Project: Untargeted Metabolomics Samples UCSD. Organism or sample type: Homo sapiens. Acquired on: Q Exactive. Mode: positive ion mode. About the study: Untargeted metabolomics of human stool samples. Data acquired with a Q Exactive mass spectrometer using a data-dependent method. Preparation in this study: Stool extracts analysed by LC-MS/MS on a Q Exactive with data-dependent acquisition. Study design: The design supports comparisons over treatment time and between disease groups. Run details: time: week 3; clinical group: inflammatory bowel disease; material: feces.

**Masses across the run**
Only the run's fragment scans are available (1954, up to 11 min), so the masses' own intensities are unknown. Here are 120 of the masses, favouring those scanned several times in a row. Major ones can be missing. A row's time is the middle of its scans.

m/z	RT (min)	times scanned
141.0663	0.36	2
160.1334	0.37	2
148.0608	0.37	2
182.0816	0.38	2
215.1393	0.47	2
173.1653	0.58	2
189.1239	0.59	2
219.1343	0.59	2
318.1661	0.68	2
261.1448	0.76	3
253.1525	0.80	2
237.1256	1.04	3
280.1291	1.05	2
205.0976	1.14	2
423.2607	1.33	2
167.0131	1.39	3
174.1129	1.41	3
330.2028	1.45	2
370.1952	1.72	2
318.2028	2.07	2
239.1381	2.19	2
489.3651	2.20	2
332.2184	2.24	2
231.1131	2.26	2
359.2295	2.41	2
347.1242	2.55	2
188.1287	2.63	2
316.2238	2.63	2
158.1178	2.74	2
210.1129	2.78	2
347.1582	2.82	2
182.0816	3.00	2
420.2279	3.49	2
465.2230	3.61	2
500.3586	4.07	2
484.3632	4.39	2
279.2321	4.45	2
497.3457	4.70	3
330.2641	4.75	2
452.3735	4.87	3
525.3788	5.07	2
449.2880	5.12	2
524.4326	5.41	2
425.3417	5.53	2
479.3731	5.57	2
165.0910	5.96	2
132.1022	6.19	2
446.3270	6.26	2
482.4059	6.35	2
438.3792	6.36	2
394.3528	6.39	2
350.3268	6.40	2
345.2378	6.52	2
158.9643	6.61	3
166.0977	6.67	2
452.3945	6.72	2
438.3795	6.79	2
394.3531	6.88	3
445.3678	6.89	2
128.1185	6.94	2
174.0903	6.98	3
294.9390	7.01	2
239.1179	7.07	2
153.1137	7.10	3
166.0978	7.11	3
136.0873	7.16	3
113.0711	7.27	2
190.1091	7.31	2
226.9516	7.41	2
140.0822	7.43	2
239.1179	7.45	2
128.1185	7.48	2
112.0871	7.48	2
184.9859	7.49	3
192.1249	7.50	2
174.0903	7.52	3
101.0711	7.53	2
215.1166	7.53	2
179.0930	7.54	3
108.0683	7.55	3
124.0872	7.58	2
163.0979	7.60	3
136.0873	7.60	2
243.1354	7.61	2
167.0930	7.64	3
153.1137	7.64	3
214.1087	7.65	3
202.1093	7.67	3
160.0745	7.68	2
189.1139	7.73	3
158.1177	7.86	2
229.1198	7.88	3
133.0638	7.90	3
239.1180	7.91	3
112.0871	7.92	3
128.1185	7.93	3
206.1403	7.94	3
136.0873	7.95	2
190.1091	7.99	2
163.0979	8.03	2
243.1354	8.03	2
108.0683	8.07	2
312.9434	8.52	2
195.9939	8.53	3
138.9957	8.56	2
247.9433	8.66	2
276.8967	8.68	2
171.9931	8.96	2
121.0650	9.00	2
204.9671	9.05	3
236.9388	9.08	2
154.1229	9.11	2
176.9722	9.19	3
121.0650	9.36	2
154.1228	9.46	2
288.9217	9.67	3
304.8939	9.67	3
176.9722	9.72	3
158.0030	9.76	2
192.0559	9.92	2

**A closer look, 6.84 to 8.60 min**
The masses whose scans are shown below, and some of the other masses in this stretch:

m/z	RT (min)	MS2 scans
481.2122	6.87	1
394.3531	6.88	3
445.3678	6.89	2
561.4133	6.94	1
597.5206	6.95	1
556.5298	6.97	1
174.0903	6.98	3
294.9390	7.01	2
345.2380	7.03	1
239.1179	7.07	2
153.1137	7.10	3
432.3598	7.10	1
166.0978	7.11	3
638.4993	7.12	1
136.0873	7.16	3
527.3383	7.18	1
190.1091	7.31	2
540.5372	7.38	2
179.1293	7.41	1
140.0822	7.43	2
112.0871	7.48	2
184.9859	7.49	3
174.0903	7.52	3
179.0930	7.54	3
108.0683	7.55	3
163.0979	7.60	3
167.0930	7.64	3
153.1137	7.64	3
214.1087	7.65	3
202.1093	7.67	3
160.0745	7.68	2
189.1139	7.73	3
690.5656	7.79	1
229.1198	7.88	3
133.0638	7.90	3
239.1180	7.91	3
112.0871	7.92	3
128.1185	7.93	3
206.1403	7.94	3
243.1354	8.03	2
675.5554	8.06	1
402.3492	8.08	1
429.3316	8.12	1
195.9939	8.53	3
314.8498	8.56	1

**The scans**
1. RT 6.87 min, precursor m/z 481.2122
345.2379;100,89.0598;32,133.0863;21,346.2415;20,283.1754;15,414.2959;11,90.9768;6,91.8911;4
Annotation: By mass alone: 133.0863 C6H13O3+, 89.0598 C4H9O2+. Formula: undetermined. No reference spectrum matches.

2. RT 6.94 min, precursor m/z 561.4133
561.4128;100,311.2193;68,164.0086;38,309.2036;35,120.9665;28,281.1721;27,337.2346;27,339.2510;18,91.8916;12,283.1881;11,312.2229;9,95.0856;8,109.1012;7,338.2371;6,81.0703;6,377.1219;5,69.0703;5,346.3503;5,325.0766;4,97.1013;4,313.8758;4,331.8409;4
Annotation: Tentative composition C32H58NaO6+. (p = 0.57).
Peak assignments: 69.0703 C5H9+ | 81.0703 C6H9+ | 95.0856 C7H11+ | 97.1013 C7H13+ | 109.1012 C8H13+ | 164.0086 C6H5NaO4+• | 281.1721 C14H26NaO4+ | 283.1881 C14H28NaO4+ | 309.2036 C16H30NaO4+ | 311.2193 C16H32NaO4+ | 337.2346 C18H34NaO4+ | 339.2510 C18H36NaO4+ | 561.4128 C32H58NaO6+ (precursor)

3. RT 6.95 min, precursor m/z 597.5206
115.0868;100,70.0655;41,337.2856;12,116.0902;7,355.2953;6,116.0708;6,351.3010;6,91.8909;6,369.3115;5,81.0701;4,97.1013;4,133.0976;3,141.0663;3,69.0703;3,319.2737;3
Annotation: C35H69N2O5+; most likely C35H68N2O5 as [M+H]+. No structure assigned. (p = 0.98).
Chance of each structure for C35H68N2O5 [M+H]+: 10% CCCCCCCCCCCCC(CC(=O)NC(CCCN)C(=O)O)OC(=O)CCCCCCCCCCCC(C)C (in silico) | 5% CC(C)CCCCCCCCCCCC(=O)OC(CCCCCCCCCC(C)C)CC(=O)NC(CCCN)C(=O)O (in silico) | 3% CCCCCCCCCCCCCCC(=O)OC(CCCCCCC)CCCCCCC(=O)NC(CCCN)C(=O)O | 3% 5-amino-2-(9-undecanoyloxynonadecanoylamino)pentanoic acid, CCCCCCCCCCC(=O)OC(CCCCCCCCCC)CCCCCCCC(=O)NC(CCCN)C(=O)O | 79% other
Peak assignments: 70.0655 C4H8N+ | 81.0701 C6H9+ | 115.0868 C5H11N2O+ | 116.0708 C5H10NO2+ | 337.2856 C20H37N2O2+ | 351.3010 C21H39N2O2+ | 355.2953 C20H39N2O3+ | 369.3115 C21H41N2O3+

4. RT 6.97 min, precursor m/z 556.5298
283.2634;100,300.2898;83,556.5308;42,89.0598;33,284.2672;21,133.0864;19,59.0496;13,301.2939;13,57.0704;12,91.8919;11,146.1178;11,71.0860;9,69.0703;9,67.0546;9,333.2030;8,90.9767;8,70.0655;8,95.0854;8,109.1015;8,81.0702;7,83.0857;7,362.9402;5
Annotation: Tentative composition C34H70NO4+. (p = 0.81).
Peak assignments: 57.0704 C4H9+ | 59.0496 C3H7O+ | 67.0546 C5H7+ | 69.0703 C5H9+ | 70.0655 C4H8N+ | 71.0860 C5H11+ | 81.0702 C6H9+ | 83.0857 C6H11+ | 95.0854 C7H11+ | 109.1015 C8H13+ | 146.1178 C7H16NO2+ | 283.2634 C18H35O2+ | 300.2898 C18H38NO2+ | 556.5308 C34H70NO4+ (precursor)

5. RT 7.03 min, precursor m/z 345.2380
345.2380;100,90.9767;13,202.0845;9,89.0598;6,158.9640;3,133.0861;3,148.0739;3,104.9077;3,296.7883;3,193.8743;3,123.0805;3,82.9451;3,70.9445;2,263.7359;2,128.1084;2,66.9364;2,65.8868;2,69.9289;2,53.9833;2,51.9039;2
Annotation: By mass alone: 133.0861 C6H13O3+, 123.0805 C8H11O+, 89.0598 C4H9O2+. Formula: undetermined. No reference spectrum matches.

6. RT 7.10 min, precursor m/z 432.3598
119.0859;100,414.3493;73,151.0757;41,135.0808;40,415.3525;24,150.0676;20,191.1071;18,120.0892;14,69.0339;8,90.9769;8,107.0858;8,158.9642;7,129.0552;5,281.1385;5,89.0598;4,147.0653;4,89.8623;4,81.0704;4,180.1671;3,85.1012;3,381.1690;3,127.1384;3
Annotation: Precursor loses H2O to 414.3493. Formula candidates: C26H46N3O2+ 0.59. If right, neutral C26H45N3O2, [M+H]+. Under C26H46N3O2+: assigned product ions: 414.3493 C26H44N3O+, 191.1071 C12H15O2+, 151.0757 C9H11O2+, 135.0808 C9H11O+, 119.0859 C9H11+, 107.0858 C8H11+, 69.0339 C4H5O+. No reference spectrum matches.

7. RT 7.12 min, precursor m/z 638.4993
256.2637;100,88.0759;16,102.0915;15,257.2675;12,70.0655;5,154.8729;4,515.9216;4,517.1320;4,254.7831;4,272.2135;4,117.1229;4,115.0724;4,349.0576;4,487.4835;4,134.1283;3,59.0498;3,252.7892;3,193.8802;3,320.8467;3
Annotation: Tentative composition C37H68NO7+. This ion alone may not settle the call. (p = 0.54).
Peak assignments: 70.0655 C4H8N+ | 88.0759 C4H10NO+ | 102.0915 C5H12NO+ | 256.2637 C16H34NO+

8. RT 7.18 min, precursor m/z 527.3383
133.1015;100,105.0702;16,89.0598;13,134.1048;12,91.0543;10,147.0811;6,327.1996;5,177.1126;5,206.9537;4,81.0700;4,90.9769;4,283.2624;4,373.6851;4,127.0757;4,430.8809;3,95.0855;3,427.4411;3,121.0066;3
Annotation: C32H47O6+; most likely C32H46O6 as [M+H]+. No structure assigned. (p = 0.74).
Peak assignments: 81.0700 C6H9+ | 91.0543 C7H7+ | 105.0702 C8H9+ | 133.1015 C10H13+ | 147.0811 C10H11O+

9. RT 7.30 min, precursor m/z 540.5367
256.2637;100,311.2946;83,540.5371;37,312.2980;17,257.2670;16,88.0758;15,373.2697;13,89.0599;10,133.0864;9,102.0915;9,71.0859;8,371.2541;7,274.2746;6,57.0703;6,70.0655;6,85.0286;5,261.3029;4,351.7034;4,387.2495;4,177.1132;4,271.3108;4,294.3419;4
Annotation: Ion formula C34H70NO3+; adduct and structure open. (p = 0.98).
Chance of each structure for C34H69NO3 [M+H]+: 14% 2-[dodecyl(2-hydroxyethyl)amino]ethyl octadecanoate, CCCCCCCCCCCCCCCCCC(=O)OCCN(CCO)CCCCCCCCCCCC | 86% other
Peak assignments: 57.0703 C4H9+ | 70.0655 C4H8N+ | 71.0859 C5H11+ | 85.0286 C4H5O2+ | 88.0758 C4H10NO+ | 102.0915 C5H12NO+ | 256.2637 C16H34NO+ | 274.2746 C16H36NO2+ | 311.2946 C20H39O2+ | 540.5371 C34H70NO3+ (precursor)

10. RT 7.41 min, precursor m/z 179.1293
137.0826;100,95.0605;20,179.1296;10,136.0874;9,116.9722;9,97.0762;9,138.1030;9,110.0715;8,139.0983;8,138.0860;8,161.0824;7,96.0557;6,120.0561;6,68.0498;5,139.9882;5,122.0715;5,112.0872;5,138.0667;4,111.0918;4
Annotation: Ion formula C9H15N4+; adduct and structure open. (p = 1.00).
Peak assignments: 68.0498 C4H6N+ (loss of C5H9N3) | 95.0605 C5H7N2+ (loss of C4H8N2) | 96.0557 C4H6N3+ (loss of C5H9N) | 97.0762 C5H9N2+ (loss of C4H6N2) | 110.0715 C5H8N3+ (loss of C4H7N) | 111.0918 C6H11N2+ (loss of C3H4N2) | 112.0872 C5H10N3+ (loss of C4H5N) | 120.0561 C6H6N3+ (loss of C3H9N) | 122.0715 C6H8N3+ (loss of C3H7N) | 136.0874 C7H10N3+ (loss of C2H5N) | 137.0826 C6H9N4+ (loss of C3H6) | 138.1030 C7H12N3+ (loss of C2H3N) | 139.0983 C6H11N4+ (loss of C3H4) | 179.1296 C9H15N4+ (precursor)

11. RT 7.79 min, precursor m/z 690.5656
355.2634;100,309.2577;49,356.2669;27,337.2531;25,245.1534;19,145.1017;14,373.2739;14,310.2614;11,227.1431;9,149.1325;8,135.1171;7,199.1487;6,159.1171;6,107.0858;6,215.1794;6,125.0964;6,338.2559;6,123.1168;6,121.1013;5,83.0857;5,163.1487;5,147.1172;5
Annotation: C42H76NO6+; most likely C42H72O6 as [M+NH4]+. No structure assigned. (p = 0.79). Class: Steroids and steroid derivatives.
Chance of each structure for C42H72O6 [M+NH4]+: 12% CCCCCCCCC=CCCCCCCCC(=O)OC1CCC2(C)C(C1)CC(O)C1C2CC(O)C2(C)C(C(C)CCC(=O)O)CCC12 | 5% CCCCCCC(O)CCCCCCCCCCC(=O)OC1CCC2(C)C(CCC3C2CC(=O)C2(C)C(C(C)CCC(=O)O)CCC32)C1 (in silico) | 83% other
Peak assignments: 83.0857 C6H11+ | 107.0858 C8H11+ | 121.1013 C9H13+ | 123.1168 C9H15+ | 125.0964 C8H13O+ | 135.1171 C10H15+ | 145.1017 C11H13+ | 147.1172 C11H15+ | 149.1325 C11H17+ | 159.1171 C12H15+ | 163.1487 C12H19+ | 199.1487 C15H19+ | 215.1794 C16H23+ | 227.1431 C16H19O+ | 245.1534 C16H21O2+ | 309.2577 C23H33+ | 337.2531 C24H33O+ | 355.2634 C24H35O2+ | 373.2739 C24H37O3+

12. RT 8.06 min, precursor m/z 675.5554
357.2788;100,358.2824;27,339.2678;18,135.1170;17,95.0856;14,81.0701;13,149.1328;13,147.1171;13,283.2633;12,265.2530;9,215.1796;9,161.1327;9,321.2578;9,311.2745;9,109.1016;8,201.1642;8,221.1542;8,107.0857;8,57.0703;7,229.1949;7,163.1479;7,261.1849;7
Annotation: C42H75O6+; most likely C42H74O6 as [M+H]+. No structure assigned. (p = 0.86). Class: Steroids and steroid derivatives.
Chance of each structure for C42H74O6 [M+H]+: 8% CCCCCCC(O)CCCCCCCCCCC(=O)OC1CCC2(C)C(CCC3C2CC(O)C2(C)C(C(C)CCC(=O)O)CCC32)C1 (in silico) | 6% CCCCCCC(O)CCCCCCCCCCC(=O)OC1CCC2(C)C(C1)CC(O)C1C2CCC2(C)C(C(C)CCC(=O)O)CCC12 (in silico) | 86% other
Peak assignments: 57.0703 C4H9+ | 81.0701 C6H9+ | 95.0856 C7H11+ | 107.0857 C8H11+ | 109.1016 C8H13+ | 135.1170 C10H15+ | 147.1171 C11H15+ | 149.1328 C11H17+ | 161.1327 C12H17+ | 163.1479 C12H19+ | 201.1642 C15H21+ | 215.1796 C16H23+ | 221.1542 C14H21O2+ | 229.1949 C17H25+ | 261.1849 C17H25O2+ | 265.2530 C18H33O+ | 283.2633 C18H35O2+ | 311.2745 C23H35+ | 321.2578 C24H33+ | 339.2678 C24H35O+ | 357.2788 C24H37O2+

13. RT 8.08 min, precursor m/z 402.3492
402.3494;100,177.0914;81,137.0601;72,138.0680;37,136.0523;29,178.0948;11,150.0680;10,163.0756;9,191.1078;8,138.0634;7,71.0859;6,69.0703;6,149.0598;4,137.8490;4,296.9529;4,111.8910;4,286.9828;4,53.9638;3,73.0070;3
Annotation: By mass alone: 137.0601 C8H9O2+, 71.0859 C5H11+, 69.0703 C5H9+. Formula: undetermined. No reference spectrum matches.

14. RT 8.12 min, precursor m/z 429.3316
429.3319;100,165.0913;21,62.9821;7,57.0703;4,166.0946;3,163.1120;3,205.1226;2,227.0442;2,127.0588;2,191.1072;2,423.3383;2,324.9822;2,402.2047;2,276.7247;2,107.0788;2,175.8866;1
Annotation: By mass alone: 163.1120 C11H15O+, 57.0703 C4H9+. Formula: undetermined. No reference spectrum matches.

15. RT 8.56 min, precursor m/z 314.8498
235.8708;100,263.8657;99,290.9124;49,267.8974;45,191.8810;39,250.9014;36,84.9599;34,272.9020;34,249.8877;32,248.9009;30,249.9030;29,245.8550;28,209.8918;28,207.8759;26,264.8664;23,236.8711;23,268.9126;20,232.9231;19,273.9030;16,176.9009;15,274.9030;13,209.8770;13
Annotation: Reads as inorganic or metal-containing ion. (p = 0.80)

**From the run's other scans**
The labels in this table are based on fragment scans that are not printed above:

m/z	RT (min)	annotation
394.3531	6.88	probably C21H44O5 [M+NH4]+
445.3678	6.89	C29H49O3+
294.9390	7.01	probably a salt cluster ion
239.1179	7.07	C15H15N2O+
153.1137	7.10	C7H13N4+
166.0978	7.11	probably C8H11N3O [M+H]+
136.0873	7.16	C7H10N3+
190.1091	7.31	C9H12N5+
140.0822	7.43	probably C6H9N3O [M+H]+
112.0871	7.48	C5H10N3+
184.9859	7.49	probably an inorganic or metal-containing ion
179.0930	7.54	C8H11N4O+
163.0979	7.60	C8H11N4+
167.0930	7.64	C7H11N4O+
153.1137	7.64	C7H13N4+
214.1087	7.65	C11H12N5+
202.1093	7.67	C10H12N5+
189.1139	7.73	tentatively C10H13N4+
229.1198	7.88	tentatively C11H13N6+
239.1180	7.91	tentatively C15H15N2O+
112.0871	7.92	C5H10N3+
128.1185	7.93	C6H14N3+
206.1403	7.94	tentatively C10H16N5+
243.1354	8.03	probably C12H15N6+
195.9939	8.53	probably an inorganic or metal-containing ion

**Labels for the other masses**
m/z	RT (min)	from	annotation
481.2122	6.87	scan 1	unlabelled
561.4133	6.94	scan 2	tentatively C32H58NaO6+
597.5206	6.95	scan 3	probably C35H68N2O5 [M+H]+
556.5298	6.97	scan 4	tentatively C34H70NO4+
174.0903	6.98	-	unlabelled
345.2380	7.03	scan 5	unlabelled
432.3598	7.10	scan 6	unlabelled
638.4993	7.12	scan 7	tentatively C37H68NO7+
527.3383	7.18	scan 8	probably C32H46O6 [M+H]+
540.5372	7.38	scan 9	C34H70NO3+
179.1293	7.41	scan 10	C9H15N4+
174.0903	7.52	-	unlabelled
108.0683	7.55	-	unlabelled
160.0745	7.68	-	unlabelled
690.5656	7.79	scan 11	probably C42H72O6 [M+NH4]+
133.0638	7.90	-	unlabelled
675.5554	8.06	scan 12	probably C42H74O6 [M+H]+
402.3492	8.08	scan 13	unlabelled
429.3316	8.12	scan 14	unlabelled
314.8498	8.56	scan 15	probably an inorganic or metal-containing ion